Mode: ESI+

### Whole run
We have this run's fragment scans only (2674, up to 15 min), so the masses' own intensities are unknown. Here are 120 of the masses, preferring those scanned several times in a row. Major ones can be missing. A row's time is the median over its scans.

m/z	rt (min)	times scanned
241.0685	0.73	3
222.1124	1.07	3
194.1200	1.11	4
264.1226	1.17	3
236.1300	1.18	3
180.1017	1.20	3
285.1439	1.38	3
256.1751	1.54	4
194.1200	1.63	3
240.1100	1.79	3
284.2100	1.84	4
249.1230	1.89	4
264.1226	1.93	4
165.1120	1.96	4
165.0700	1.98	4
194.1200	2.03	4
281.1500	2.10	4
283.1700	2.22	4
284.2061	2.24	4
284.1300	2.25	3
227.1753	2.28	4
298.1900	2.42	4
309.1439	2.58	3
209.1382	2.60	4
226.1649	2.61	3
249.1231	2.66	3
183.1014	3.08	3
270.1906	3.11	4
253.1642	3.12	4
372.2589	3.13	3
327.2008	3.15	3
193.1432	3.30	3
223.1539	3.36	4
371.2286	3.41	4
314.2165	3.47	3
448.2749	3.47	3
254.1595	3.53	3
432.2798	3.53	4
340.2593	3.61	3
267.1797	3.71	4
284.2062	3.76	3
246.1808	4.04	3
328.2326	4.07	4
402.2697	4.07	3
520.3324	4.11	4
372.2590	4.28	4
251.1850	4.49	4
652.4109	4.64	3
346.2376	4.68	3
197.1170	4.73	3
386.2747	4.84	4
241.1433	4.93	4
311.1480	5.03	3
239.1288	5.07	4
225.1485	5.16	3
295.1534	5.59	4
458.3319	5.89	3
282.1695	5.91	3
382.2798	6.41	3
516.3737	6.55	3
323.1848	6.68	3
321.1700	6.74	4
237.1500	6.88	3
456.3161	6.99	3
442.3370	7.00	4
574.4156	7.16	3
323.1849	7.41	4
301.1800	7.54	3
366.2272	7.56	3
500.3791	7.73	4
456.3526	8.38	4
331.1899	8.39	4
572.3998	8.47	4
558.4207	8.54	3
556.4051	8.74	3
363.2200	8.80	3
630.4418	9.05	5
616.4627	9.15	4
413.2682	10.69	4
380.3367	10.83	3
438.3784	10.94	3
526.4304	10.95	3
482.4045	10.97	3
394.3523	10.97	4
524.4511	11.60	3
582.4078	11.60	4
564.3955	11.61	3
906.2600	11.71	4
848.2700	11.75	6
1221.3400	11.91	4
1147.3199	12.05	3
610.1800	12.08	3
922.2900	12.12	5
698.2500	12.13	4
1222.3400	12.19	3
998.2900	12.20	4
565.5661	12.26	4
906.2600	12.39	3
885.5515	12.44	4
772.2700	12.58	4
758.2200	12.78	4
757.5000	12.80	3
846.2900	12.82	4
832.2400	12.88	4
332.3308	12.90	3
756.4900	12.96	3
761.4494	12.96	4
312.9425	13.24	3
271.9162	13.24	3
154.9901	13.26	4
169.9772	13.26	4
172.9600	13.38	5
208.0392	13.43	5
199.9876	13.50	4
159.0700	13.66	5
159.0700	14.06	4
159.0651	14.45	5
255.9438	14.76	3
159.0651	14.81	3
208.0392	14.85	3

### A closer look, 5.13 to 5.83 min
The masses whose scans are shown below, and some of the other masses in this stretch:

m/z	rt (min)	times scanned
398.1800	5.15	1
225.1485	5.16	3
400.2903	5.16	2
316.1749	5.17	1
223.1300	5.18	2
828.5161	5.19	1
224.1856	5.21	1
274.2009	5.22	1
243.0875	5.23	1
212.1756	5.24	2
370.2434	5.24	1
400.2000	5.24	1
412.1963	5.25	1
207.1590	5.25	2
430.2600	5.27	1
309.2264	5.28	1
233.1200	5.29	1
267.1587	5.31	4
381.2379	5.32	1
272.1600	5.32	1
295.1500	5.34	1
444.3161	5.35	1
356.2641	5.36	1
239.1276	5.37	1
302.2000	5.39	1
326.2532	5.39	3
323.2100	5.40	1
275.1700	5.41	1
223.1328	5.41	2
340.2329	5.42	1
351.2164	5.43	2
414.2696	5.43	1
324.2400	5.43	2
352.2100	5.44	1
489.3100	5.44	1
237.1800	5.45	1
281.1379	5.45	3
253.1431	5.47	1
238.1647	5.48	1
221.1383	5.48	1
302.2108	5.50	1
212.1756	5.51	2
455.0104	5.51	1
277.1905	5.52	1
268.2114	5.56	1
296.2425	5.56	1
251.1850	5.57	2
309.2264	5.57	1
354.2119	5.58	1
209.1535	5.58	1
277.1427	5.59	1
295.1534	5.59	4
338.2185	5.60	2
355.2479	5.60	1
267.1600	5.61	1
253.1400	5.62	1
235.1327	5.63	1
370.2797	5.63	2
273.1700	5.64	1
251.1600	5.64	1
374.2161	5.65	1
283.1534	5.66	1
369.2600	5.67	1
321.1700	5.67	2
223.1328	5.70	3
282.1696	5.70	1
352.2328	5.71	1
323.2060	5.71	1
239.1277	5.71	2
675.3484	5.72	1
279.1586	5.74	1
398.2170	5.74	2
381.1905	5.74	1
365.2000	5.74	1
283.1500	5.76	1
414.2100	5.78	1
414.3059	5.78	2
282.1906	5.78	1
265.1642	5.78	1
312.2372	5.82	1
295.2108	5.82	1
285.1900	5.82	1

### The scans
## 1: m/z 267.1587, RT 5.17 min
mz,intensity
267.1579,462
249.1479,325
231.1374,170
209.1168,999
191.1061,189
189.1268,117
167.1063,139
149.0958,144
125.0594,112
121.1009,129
Composition C15H23O4+; not identified further. (p = 1.00).
Peak formulas, by exact mass:
m/z 267.1579 C15H23O4+ precursor
m/z 249.1479 C15H21O3+
m/z 231.1374 C15H19O2+
m/z 209.1168 C12H17O3+
m/z 191.1061 C12H15O2+
m/z 189.1268 C13H17O+
m/z 167.1063 C10H15O2+
m/z 149.0958 C10H13O+
m/z 125.0594 C7H9O2+

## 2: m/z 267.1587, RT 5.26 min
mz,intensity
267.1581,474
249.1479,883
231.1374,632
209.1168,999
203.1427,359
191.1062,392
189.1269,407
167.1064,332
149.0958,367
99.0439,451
Composition C15H23O4+; not identified further. (p = 1.00).
Peak formulas, by exact mass:
m/z 267.1581 C15H23O4+ precursor
m/z 249.1479 C15H21O3+
m/z 231.1374 C15H19O2+
m/z 209.1168 C12H17O3+
m/z 203.1427 C14H19O+
m/z 191.1062 C12H15O2+
m/z 189.1269 C13H17O+
m/z 167.1064 C10H15O2+
m/z 149.0958 C10H13O+
m/z 99.0439 C5H7O2+

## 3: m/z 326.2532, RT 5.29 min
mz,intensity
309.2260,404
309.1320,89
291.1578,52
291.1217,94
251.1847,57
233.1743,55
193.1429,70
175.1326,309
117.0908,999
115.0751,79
Ion C15H36NO6+, likely [M+NH4]+ of C15H32O6; structure open. (p = 1.00).
Peak formulas, by exact mass:
m/z 309.2260 C15H33O6+
m/z 251.1847 C12H27O5+
m/z 233.1743 C12H25O4+
m/z 193.1429 C9H21O4+
m/z 175.1326 C9H19O3+
m/z 117.0908 C6H13O2+
m/z 115.0751 C6H11O2+

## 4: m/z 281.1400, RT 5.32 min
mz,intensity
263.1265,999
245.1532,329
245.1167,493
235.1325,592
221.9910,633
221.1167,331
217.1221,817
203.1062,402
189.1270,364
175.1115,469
Not annotated.

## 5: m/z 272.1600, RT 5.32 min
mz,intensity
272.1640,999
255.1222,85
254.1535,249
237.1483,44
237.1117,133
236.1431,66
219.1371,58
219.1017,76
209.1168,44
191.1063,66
Unassigned.

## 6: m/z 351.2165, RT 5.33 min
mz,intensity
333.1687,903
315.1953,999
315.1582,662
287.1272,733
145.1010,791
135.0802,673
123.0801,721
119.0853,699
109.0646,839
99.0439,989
Composition C20H31O5+; not identified further. (p = 1.00).
Peak formulas, by exact mass:
m/z 315.1953 C20H27O3+
m/z 135.0802 C9H11O+
m/z 123.0801 C8H11O+
m/z 119.0853 C9H11+
m/z 109.0646 C7H9O+
m/z 99.0439 C5H7O2+

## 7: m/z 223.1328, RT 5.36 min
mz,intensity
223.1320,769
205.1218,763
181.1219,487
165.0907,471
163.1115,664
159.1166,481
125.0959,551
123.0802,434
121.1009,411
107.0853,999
Composition C13H19O3+; not identified further. (p = 1.00).
Peak formulas, by exact mass:
m/z 223.1320 C13H19O3+ precursor
m/z 205.1218 C13H17O2+
m/z 181.1219 C11H17O2+
m/z 165.0907 C10H13O2+
m/z 163.1115 C11H15O+
m/z 125.0959 C8H13O+
m/z 123.0802 C8H11O+
m/z 107.0853 C8H11+

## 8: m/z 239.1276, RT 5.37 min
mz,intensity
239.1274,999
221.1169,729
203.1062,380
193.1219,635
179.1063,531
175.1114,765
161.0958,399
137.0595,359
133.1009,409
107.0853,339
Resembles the [M+H]+ spectrum of a known compound (CC(C(=O)O)=C1CCC2(C)CCC(=O)C(C)C2C1=O, m/z 265.1434); the precursor differs by -C2H2. So [M+H]+ of C13H18O4. The formula is firmer than the structure.
Peak formulas, by exact mass:
m/z 239.1274 C13H19O4+ precursor
m/z 221.1169 C13H17O3+
m/z 203.1062 C13H15O2+
m/z 193.1219 C12H17O2+
m/z 179.1063 C11H15O2+
m/z 175.1114 C12H15O+
m/z 161.0958 C11H13O+
m/z 107.0853 C8H11+

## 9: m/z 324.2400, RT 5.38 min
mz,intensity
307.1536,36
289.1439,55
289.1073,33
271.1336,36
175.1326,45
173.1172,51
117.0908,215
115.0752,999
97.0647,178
By mass alone: 117.0908 C6H13O2+, 115.0752 C6H11O2+, 97.0647 C6H9O+.

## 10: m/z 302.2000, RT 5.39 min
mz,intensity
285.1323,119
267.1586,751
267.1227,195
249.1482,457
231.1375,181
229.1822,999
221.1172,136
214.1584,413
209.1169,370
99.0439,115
By mass alone: 99.0439 C5H7O2+.

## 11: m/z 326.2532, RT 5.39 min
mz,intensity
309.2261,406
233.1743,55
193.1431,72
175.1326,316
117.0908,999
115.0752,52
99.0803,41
[M+NH4]+ of C15H32O6; a weak lead is PPG (5), CC(O)COC(C)COC(C)COC(C)COC(C)CO or something close to it. (p = 0.57). Likely class: Organooxygen compounds.
Chance of each structure for C15H32O6 [M+NH4]+:
PPG (5), CC(O)COC(C)COC(C)COC(C)COC(C)CO 0.33
OCCCOCCCOCCCOCCCOCCCO 0.22
CC(O)COCC(C)OCC(C)OCC(C)OCC(C)O (in silico) 0.06
CC(O)COC(C)COCC(C)OCC(C)OCC(C)O 0.04
CC(O)COCC(C)OC(C)COCC(C)OC(C)CO 0.03
other 0.32
Peak formulas, by exact mass:
m/z 309.2261 C15H33O6+
m/z 233.1743 C12H25O4+
m/z 193.1431 C9H21O4+
m/z 175.1326 C9H19O3+
m/z 117.0908 C6H13O2+
m/z 115.0752 C6H11O2+
m/z 99.0803 C6H11O+

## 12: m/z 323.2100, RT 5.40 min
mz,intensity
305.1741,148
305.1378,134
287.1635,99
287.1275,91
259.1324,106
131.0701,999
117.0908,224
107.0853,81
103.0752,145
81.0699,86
By mass alone: 131.0701 C6H11O3+, 117.0908 C6H13O2+, 107.0853 C8H11+, 103.0752 C5H11O2+, 81.0699 C6H9+.

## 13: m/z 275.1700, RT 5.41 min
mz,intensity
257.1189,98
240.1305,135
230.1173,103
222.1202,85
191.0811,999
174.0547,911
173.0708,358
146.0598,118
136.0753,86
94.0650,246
By mass alone: 94.0650 C6H8N+.

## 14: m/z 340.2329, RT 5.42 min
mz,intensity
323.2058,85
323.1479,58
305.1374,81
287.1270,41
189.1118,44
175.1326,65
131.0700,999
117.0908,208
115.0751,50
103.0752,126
Ion C15H34NO7+, likely [M+NH4]+ of C15H30O7; structure open. (p = 0.88).
Peak formulas, by exact mass:
m/z 323.2058 C15H31O7+
m/z 175.1326 C9H19O3+
m/z 131.0700 C6H11O3+
m/z 117.0908 C6H13O2+
m/z 115.0751 C6H11O2+
m/z 103.0752 C5H11O2+

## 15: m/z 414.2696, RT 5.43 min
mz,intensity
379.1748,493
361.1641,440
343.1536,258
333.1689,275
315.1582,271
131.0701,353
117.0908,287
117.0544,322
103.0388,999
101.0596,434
Ion C18H40NO9+, likely [M+NH4]+ of C18H36O9; structure open.

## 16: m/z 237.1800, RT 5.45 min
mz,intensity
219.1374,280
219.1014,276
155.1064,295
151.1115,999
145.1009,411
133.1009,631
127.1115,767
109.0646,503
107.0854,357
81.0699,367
Formula candidates: C10H25N2O4+, score 0.38.

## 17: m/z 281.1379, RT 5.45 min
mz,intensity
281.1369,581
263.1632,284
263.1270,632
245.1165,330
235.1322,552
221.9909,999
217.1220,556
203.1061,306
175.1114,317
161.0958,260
Ion C15H21O5+, likely [M+H]+ of C15H20O5; structure open. (p = 0.84).
Peak formulas, by exact mass:
m/z 281.1369 C15H21O5+ precursor
m/z 263.1270 C15H19O4+
m/z 245.1165 C15H17O3+
m/z 235.1322 C14H19O3+
m/z 217.1220 C14H17O2+
m/z 203.1061 C13H15O2+
m/z 175.1114 C12H15O+
m/z 161.0958 C11H13O+

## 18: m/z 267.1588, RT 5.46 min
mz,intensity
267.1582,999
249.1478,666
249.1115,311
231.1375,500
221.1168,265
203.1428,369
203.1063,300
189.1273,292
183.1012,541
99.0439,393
Composition C15H23O4+; not identified further. (p = 1.00).
Peak formulas, by exact mass:
m/z 267.1582 C15H23O4+ precursor
m/z 249.1478 C15H21O3+
m/z 231.1375 C15H19O2+
m/z 221.1168 C13H17O3+
m/z 203.1428 C14H19O+
m/z 203.1063 C13H15O2+
m/z 189.1273 C13H17O+
m/z 183.1012 C10H15O3+
m/z 99.0439 C5H7O2+

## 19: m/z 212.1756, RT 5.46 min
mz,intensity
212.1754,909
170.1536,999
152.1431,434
Ion C11H22N3O+, likely [M+H]+ of C11H21N3O; structure open. (p = 0.82).
Peak formulas, by exact mass:
m/z 212.1754 C11H22N3O+ precursor
m/z 170.1536 C10H20NO+
m/z 152.1431 C10H18N+

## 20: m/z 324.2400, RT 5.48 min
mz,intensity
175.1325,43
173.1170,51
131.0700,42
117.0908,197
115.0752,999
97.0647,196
By mass alone: 117.0908 C6H13O2+, 115.0752 C6H11O2+, 97.0647 C6H9O+.

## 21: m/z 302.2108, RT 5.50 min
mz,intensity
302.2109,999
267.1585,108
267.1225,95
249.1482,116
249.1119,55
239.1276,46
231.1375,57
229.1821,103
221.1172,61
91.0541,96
Best ion formula, uncertain: C19H28NO2+. A better scan would help confirm this. (p = 0.81).
Chance of each structure:
Androsta-1,4-Dien-3,17-Dione, CC12C=CC(=O)C=C1CCC1C2CCC2(C)C(=O)CCC12 as [M+NH4]+ 0.04
CC12CCC(=O)C=C1CCC1C2CCC2(C)C(N=O)CCC12 as [M+H]+ 0.03
CC12CCC3C(CCC4=CC(=O)CCC43C)C1CCC(=O)N2 as [M+H]+ 0.03
other 0.90
Peak formulas, by exact mass:
m/z 302.2109 C19H28NO2+ precursor
m/z 231.1375 C15H19O2+
m/z 229.1821 C16H23N+•
m/z 91.0541 C7H7+

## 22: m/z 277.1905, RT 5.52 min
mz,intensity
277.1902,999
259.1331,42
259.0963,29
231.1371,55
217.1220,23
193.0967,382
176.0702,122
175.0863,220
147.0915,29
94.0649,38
Ion C16H25N2O2+, likely [M+H]+ of C16H24N2O2; structure open. (p = 0.76).
Peak formulas, by exact mass:
m/z 277.1902 C16H25N2O2+ precursor
m/z 231.1371 C15H19O2+
m/z 217.1220 C14H17O2+
m/z 193.0967 C10H13N2O2+
m/z 176.0702 C10H10NO2+
m/z 175.0863 C10H11N2O+
m/z 147.0915 C9H11N2+
m/z 94.0649 C6H8N+

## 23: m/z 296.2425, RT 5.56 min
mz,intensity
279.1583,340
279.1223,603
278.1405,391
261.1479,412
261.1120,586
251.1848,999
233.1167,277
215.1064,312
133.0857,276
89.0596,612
Ion C14H34NO5+, likely [M+NH4]+ of C14H30O5; structure open. Some main peaks are unassigned, so the spectrum may be mixed.

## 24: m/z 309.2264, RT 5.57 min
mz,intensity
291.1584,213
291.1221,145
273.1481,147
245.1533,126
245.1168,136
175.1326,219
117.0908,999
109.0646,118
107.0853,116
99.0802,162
Ion C15H33O6+, likely [M+H]+ of C15H32O6; structure open. (p = 0.98).
Peak formulas, by exact mass:
m/z 175.1326 C9H19O3+
m/z 117.0908 C6H13O2+
m/z 109.0646 C7H9O+
m/z 107.0853 C8H11+
m/z 99.0802 C6H11O+

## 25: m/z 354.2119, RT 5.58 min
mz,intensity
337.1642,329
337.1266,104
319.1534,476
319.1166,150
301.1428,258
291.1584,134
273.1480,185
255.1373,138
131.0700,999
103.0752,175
Ion C15H32NO8+, likely [M+NH4]+ of C15H28O8; structure open. Some main peaks are unassigned, so the spectrum may be mixed.

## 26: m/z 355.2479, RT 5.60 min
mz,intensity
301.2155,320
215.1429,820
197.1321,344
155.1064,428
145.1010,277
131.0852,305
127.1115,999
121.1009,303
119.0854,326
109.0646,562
Mass differences fit 3 H2O to 301.2155. By mass alone: 155.1064 C9H15O2+, 131.0852 C10H11+, 127.1115 C8H15O+, 119.0854 C9H11+, 109.0646 C7H9O+.

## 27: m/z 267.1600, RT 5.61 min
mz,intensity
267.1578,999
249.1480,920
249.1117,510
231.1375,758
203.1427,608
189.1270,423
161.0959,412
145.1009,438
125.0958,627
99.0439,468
Composition C15H23O4+; not identified further. (p = 1.00).
Peak formulas, by exact mass:
m/z 267.1578 C15H23O4+ precursor
m/z 249.1480 C15H21O3+
m/z 231.1375 C15H19O2+
m/z 203.1427 C14H19O+
m/z 189.1270 C13H17O+
m/z 161.0959 C11H13O+
m/z 125.0958 C8H13O+
m/z 99.0439 C5H7O2+

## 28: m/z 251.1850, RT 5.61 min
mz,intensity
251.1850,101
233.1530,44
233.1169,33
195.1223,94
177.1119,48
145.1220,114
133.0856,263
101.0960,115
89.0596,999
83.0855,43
[M+H]+ of C12H26O5. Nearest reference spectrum Tetraethyleneglycol monobutyl ether, CCCCOCCOCCOCCOCCO; the fit is partial, so an isomer is as likely.
Peak formulas, by exact mass:
m/z 251.1850 C12H27O5+ precursor
m/z 195.1223 C8H19O5+
m/z 177.1119 C8H17O4+
m/z 145.1220 C8H17O2+
m/z 101.0960 C6H13O+
m/z 89.0596 C4H9O2+
m/z 83.0855 C6H11+

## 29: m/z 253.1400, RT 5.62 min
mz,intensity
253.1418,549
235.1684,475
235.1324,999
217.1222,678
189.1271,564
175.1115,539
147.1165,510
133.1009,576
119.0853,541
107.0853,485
No annotation.

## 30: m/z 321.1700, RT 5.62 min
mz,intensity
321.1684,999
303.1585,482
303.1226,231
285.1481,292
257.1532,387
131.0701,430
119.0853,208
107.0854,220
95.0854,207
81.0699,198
Best ion formula, uncertain: C18H25O5+. (p = 0.87).
Peak formulas, by exact mass:
m/z 321.1684 C18H25O5+ precursor
m/z 303.1585 C18H23O4+
m/z 285.1481 C18H21O3+
m/z 257.1532 C17H21O2+
m/z 131.0701 C6H11O3+
m/z 119.0853 C9H11+
m/z 107.0854 C8H11+
m/z 95.0854 C7H11+
m/z 81.0699 C6H9+

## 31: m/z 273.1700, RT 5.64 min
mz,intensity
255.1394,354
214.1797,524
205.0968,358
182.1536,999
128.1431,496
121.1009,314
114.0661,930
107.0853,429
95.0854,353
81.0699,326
By mass alone: 128.1431 C8H18N+, 114.0661 C4H8N3O+, 107.0853 C8H11+, 95.0854 C7H11+, 81.0699 C6H9+.

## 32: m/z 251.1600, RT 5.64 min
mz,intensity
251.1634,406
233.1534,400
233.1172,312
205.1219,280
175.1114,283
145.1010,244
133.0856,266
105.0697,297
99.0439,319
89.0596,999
By mass alone: 99.0439 C5H7O2+, 89.0596 C4H9O2+.

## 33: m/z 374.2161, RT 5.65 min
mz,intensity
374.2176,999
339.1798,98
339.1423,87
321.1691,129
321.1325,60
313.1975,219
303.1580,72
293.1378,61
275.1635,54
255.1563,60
Mass differences fit H2O + NH3 to 339.1798.

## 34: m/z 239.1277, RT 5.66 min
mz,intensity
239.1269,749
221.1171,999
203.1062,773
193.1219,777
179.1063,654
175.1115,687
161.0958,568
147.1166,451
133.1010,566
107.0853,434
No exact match. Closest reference: artemisinin, CC1CCC2C(C)C(=O)OC3OC4(C)CCC1C32OO4 ([M+H-H2O]+ 265.1434), shifted by -26.0157 (-C2H2). That gives C13H19O4+. The formula is firmer than the structure.
Peak formulas, by exact mass:
m/z 239.1269 C13H19O4+ precursor
m/z 221.1171 C13H17O3+
m/z 203.1062 C13H15O2+
m/z 193.1219 C12H17O2+
m/z 179.1063 C11H15O2+
m/z 175.1115 C12H15O+
m/z 161.0958 C11H13O+
m/z 147.1166 C11H15+
m/z 107.0853 C8H11+

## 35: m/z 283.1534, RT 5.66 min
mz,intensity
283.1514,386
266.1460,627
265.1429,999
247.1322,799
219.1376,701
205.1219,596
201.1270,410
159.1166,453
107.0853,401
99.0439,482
Composition C15H23O5+; not identified further. (p = 1.00).
Peak formulas, by exact mass:
m/z 283.1514 C15H23O5+ precursor
m/z 265.1429 C15H21O4+
m/z 247.1322 C15H19O3+
m/z 219.1376 C14H19O2+
m/z 205.1219 C13H17O2+
m/z 201.1270 C14H17O+
m/z 107.0853 C8H11+
m/z 99.0439 C5H7O2+

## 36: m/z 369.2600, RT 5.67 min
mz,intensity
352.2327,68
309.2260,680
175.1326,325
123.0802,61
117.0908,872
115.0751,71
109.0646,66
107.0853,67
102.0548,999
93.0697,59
Ion C16H37N2O7+, likely [M+NH4]+ of C16H33NO7; structure open. (p = 0.82).
Peak formulas, by exact mass:
m/z 352.2327 C16H34NO7+
m/z 309.2260 C15H33O6+
m/z 175.1326 C9H19O3+
m/z 123.0802 C8H11O+
m/z 117.0908 C6H13O2+
m/z 115.0751 C6H11O2+
m/z 109.0646 C7H9O+
m/z 107.0853 C8H11+
m/z 102.0548 C4H8NO2+
m/z 93.0697 C7H9+

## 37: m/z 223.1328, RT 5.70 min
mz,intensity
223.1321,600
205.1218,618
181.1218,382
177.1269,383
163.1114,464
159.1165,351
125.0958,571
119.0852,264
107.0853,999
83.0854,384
Composition C13H19O3+; not identified further. (p = 1.00).
Peak formulas, by exact mass:
m/z 223.1321 C13H19O3+ precursor
m/z 205.1218 C13H17O2+
m/z 181.1218 C11H17O2+
m/z 177.1269 C12H17O+
m/z 163.1114 C11H15O+
m/z 125.0958 C8H13O+
m/z 119.0852 C9H11+
m/z 107.0853 C8H11+
m/z 83.0854 C6H11+

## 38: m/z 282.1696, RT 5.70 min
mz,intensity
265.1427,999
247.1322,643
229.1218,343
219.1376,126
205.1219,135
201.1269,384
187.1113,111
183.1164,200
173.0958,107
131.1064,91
Ion C15H24NO4+, likely [M+NH4]+ of C15H20O4; structure open. (p = 0.98). Likely class: Prenol lipids.
Peak formulas, by exact mass:
m/z 265.1427 C15H21O4+
m/z 247.1322 C15H19O3+
m/z 229.1218 C15H17O2+
m/z 219.1376 C14H19O2+
m/z 205.1219 C13H17O2+
m/z 201.1269 C14H17O+
m/z 187.1113 C13H15O+
m/z 183.1164 C14H15+
m/z 173.0958 C12H13O+
m/z 131.1064 C7H15O2+

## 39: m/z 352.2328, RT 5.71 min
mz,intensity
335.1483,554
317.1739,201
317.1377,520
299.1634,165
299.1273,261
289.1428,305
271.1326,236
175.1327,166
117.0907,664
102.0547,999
Comes out with scan 36, and the two masses fit one molecule, C16H33NO7, as [M+NH4]+ there and [M+H]+ here. That would make the ion C16H34NO7+.

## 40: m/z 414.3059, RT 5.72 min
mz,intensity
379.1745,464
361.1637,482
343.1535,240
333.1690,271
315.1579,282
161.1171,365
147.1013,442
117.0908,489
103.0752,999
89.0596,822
Ion C19H44NO8+, likely [M+NH4]+ of C19H40O8; structure open. (p = 0.93).
Chance of each structure for C19H40O8 [M+NH4]+:
OCCCOCCCOCCCOCCCOCCCOCCOCCO (in silico) 0.10
other 0.90
Peak formulas, by exact mass:
m/z 161.1171 C8H17O3+
m/z 147.1013 C7H15O3+
m/z 117.0908 C6H13O2+
m/z 103.0752 C5H11O2+
m/z 89.0596 C4H9O2+

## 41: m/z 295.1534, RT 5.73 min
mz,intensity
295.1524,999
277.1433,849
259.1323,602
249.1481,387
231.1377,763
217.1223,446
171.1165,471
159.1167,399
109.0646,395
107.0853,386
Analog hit: Burrodin | C=C1C(=O)OC2CC(C)C3C(O)CC(=O)C3(C)CC12 | [M+H]+ | delta +30.0106 | +CH2O. Formula C16H22O5, [M+H]+. Treat the relationship as a lead only.
Peak formulas, by exact mass:
m/z 295.1524 C16H23O5+ precursor
m/z 277.1433 C16H21O4+
m/z 259.1323 C16H19O3+
m/z 249.1481 C15H21O3+
m/z 231.1377 C15H19O2+
m/z 217.1223 C14H17O2+
m/z 109.0646 C7H9O+
m/z 107.0853 C8H11+

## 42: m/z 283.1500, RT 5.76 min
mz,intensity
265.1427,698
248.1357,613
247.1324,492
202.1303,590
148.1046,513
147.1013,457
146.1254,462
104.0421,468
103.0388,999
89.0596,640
By mass alone: 147.1013 C7H15O3+, 103.0388 C4H7O3+, 89.0596 C4H9O2+.

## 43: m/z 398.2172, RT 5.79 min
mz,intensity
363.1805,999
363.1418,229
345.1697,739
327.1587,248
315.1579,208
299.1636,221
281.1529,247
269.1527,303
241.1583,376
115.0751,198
Ion C20H32NO7+, likely [M+NH4]+ of C20H28O7; structure open. (p = 0.99).
Peak formulas, by exact mass:
m/z 363.1805 C20H27O6+
m/z 345.1697 C20H25O5+
m/z 327.1587 C20H23O4+
m/z 315.1579 C19H23O4+
m/z 299.1636 C19H23O3+
m/z 281.1529 C19H21O2+
m/z 269.1527 C18H21O2+
m/z 241.1583 C17H21O+
m/z 115.0751 C6H11O2+

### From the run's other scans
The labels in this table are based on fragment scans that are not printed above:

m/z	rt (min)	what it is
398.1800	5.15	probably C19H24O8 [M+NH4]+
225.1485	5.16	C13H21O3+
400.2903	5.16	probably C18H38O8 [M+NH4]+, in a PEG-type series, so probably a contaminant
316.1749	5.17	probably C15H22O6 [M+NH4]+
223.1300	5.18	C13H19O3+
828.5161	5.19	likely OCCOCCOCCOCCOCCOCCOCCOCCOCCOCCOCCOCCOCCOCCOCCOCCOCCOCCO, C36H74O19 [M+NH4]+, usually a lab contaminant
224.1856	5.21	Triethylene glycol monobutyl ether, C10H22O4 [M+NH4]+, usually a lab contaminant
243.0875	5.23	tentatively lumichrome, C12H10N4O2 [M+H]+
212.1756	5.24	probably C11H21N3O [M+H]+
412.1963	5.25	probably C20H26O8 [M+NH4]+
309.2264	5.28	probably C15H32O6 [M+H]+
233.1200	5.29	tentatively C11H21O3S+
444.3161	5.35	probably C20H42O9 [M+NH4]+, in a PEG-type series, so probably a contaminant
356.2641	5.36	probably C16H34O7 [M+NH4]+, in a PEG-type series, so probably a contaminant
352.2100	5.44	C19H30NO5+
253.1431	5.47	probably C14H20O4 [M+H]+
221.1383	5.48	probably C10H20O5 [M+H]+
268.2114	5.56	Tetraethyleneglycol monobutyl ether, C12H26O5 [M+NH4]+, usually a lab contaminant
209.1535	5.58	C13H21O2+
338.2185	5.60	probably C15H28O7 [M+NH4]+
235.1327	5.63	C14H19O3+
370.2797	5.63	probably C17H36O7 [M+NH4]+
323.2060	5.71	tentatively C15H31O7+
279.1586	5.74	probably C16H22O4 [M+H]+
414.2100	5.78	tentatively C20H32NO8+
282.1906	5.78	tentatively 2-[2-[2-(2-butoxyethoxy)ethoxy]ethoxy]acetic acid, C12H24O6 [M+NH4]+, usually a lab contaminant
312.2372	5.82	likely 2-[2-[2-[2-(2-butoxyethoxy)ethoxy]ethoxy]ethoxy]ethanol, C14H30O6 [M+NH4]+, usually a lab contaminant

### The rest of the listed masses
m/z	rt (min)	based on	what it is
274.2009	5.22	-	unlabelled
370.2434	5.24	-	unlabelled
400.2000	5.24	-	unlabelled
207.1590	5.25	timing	probably [M+H]+ of the molecule that gives 224.1856 (Triethylene glycol monobutyl ether), usually a lab contaminant
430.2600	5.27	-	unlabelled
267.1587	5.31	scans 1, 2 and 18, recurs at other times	C15H23O4+ (perhaps background, or a peak's tail)
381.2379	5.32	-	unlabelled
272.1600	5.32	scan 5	unlabelled
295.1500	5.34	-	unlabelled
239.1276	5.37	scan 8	probably C13H18O4 [M+H]+
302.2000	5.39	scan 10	unlabelled
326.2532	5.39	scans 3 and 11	tentatively PPG (5) or an isomer, C15H32O6 [M+NH4]+, usually a lab contaminant
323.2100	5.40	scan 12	unlabelled
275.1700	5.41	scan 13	unlabelled
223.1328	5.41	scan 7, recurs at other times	C13H19O3+ (perhaps background, or a peak's tail)
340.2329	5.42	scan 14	probably C15H30O7 [M+NH4]+, in a PEG-type series, so probably a contaminant
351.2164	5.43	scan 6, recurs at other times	C20H31O5+ (perhaps background, or a peak's tail)
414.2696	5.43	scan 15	probably C18H36O9 [M+NH4]+
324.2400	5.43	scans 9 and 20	unlabelled
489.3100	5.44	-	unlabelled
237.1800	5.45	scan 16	unlabelled
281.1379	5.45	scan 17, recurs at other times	probably C15H20O5 [M+H]+ (perhaps background, or a peak's tail)
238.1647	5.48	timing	probably [M+NH4]+ of the molecule that gives 221.1383 (C10H20O5)
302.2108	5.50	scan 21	tentatively C19H28NO2+
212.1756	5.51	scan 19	probably C11H21N3O [M+H]+
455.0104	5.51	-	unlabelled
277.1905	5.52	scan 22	probably C16H24N2O2 [M+H]+
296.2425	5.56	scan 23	probably C14H30O5 [M+NH4]+ (the spectrum may be mixed)
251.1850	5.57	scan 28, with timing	probably [M+H]+ of the molecule that gives 268.2114 (Tetraethyleneglycol monobutyl ether), usually a lab contaminant
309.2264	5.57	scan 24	probably C15H32O6 [M+H]+
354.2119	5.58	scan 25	probably C15H28O8 [M+NH4]+ (the spectrum may be mixed)
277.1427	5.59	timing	probably [M+H-H2O]+ of the molecule that gives 295.1534 (C16H22O5)
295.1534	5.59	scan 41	probably C16H22O5 [M+H]+
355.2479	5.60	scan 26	unlabelled
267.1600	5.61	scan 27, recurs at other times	C15H23O4+ (perhaps background, or a peak's tail)
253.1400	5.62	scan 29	unlabelled
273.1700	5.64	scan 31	unlabelled
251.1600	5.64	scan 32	unlabelled
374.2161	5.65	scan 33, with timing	probably [M+Na]+ of the molecule that gives 369.2600 (C16H33NO7)
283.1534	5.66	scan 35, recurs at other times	C15H23O5+ (perhaps background, or a peak's tail)
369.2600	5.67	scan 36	probably C16H33NO7 [M+NH4]+
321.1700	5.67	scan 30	tentatively C18H25O5+
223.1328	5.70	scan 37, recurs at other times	C13H19O3+ (perhaps background, or a peak's tail)
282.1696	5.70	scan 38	probably C15H20O4 [M+NH4]+
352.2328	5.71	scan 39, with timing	probably [M+H]+ of the molecule that gives 369.2600 (C16H33NO7)
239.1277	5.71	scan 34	C13H19O4+
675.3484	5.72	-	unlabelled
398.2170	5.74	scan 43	probably C20H28O7 [M+NH4]+
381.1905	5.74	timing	probably [M+H]+ of the molecule that gives 398.2170 (C20H28O7)
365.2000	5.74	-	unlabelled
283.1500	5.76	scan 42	unlabelled
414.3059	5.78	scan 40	probably C19H40O8 [M+NH4]+
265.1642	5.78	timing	probably [M+H]+ of the molecule that gives 282.1906 (C12H24O6), usually a lab contaminant
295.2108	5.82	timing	probably [M+H]+ of the molecule that gives 312.2372 (C14H30O6), usually a lab contaminant
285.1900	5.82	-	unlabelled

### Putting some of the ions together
- At 5.21 min, 2 masses probably come from one molecule, Triethylene glycol monobutyl ether (C10H22O4), usually a lab contaminant: 224.1856 [M+NH4]+ and 207.1590 [M+H]+.
- At 5.48 min, 2 masses probably come from one molecule, C10H20O5: 221.1383 [M+H]+ and 238.1647 [M+NH4]+.
- At 5.56 min, 2 masses probably come from one molecule, Tetraethyleneglycol monobutyl ether (C12H26O5), usually a lab contaminant: 268.2114 [M+NH4]+ and 251.1850 [M+H]+.
- At 5.59 min, 2 masses probably come from one molecule, C16H22O5: 295.1534 [M+H]+ and 277.1427 [M+H-H2O]+.
- At 5.67 min, 3 masses probably come from one molecule, C16H33NO7: 369.2600 [M+NH4]+, 352.2328 [M+H]+ and 374.2161 [M+Na]+.
- At 5.74 min, 2 masses probably come from one molecule, C20H28O7: 398.2170 [M+NH4]+ and 381.1905 [M+H]+.
- At 5.78 min, 2 masses probably come from one molecule, tentatively 2-[2-[2-(2-butoxyethoxy)ethoxy]ethoxy]acetic acid (C12H24O6), usually a lab contaminant: 282.1906 [M+NH4]+ and 265.1642 [M+H]+.
- At 5.82 min, 2 masses probably come from one molecule, likely 2-[2-[2-[2-(2-butoxyethoxy)ethoxy]ethoxy]ethoxy]ethanol (C14H30O6), usually a lab contaminant: 312.2372 [M+NH4]+ and 295.2108 [M+H]+.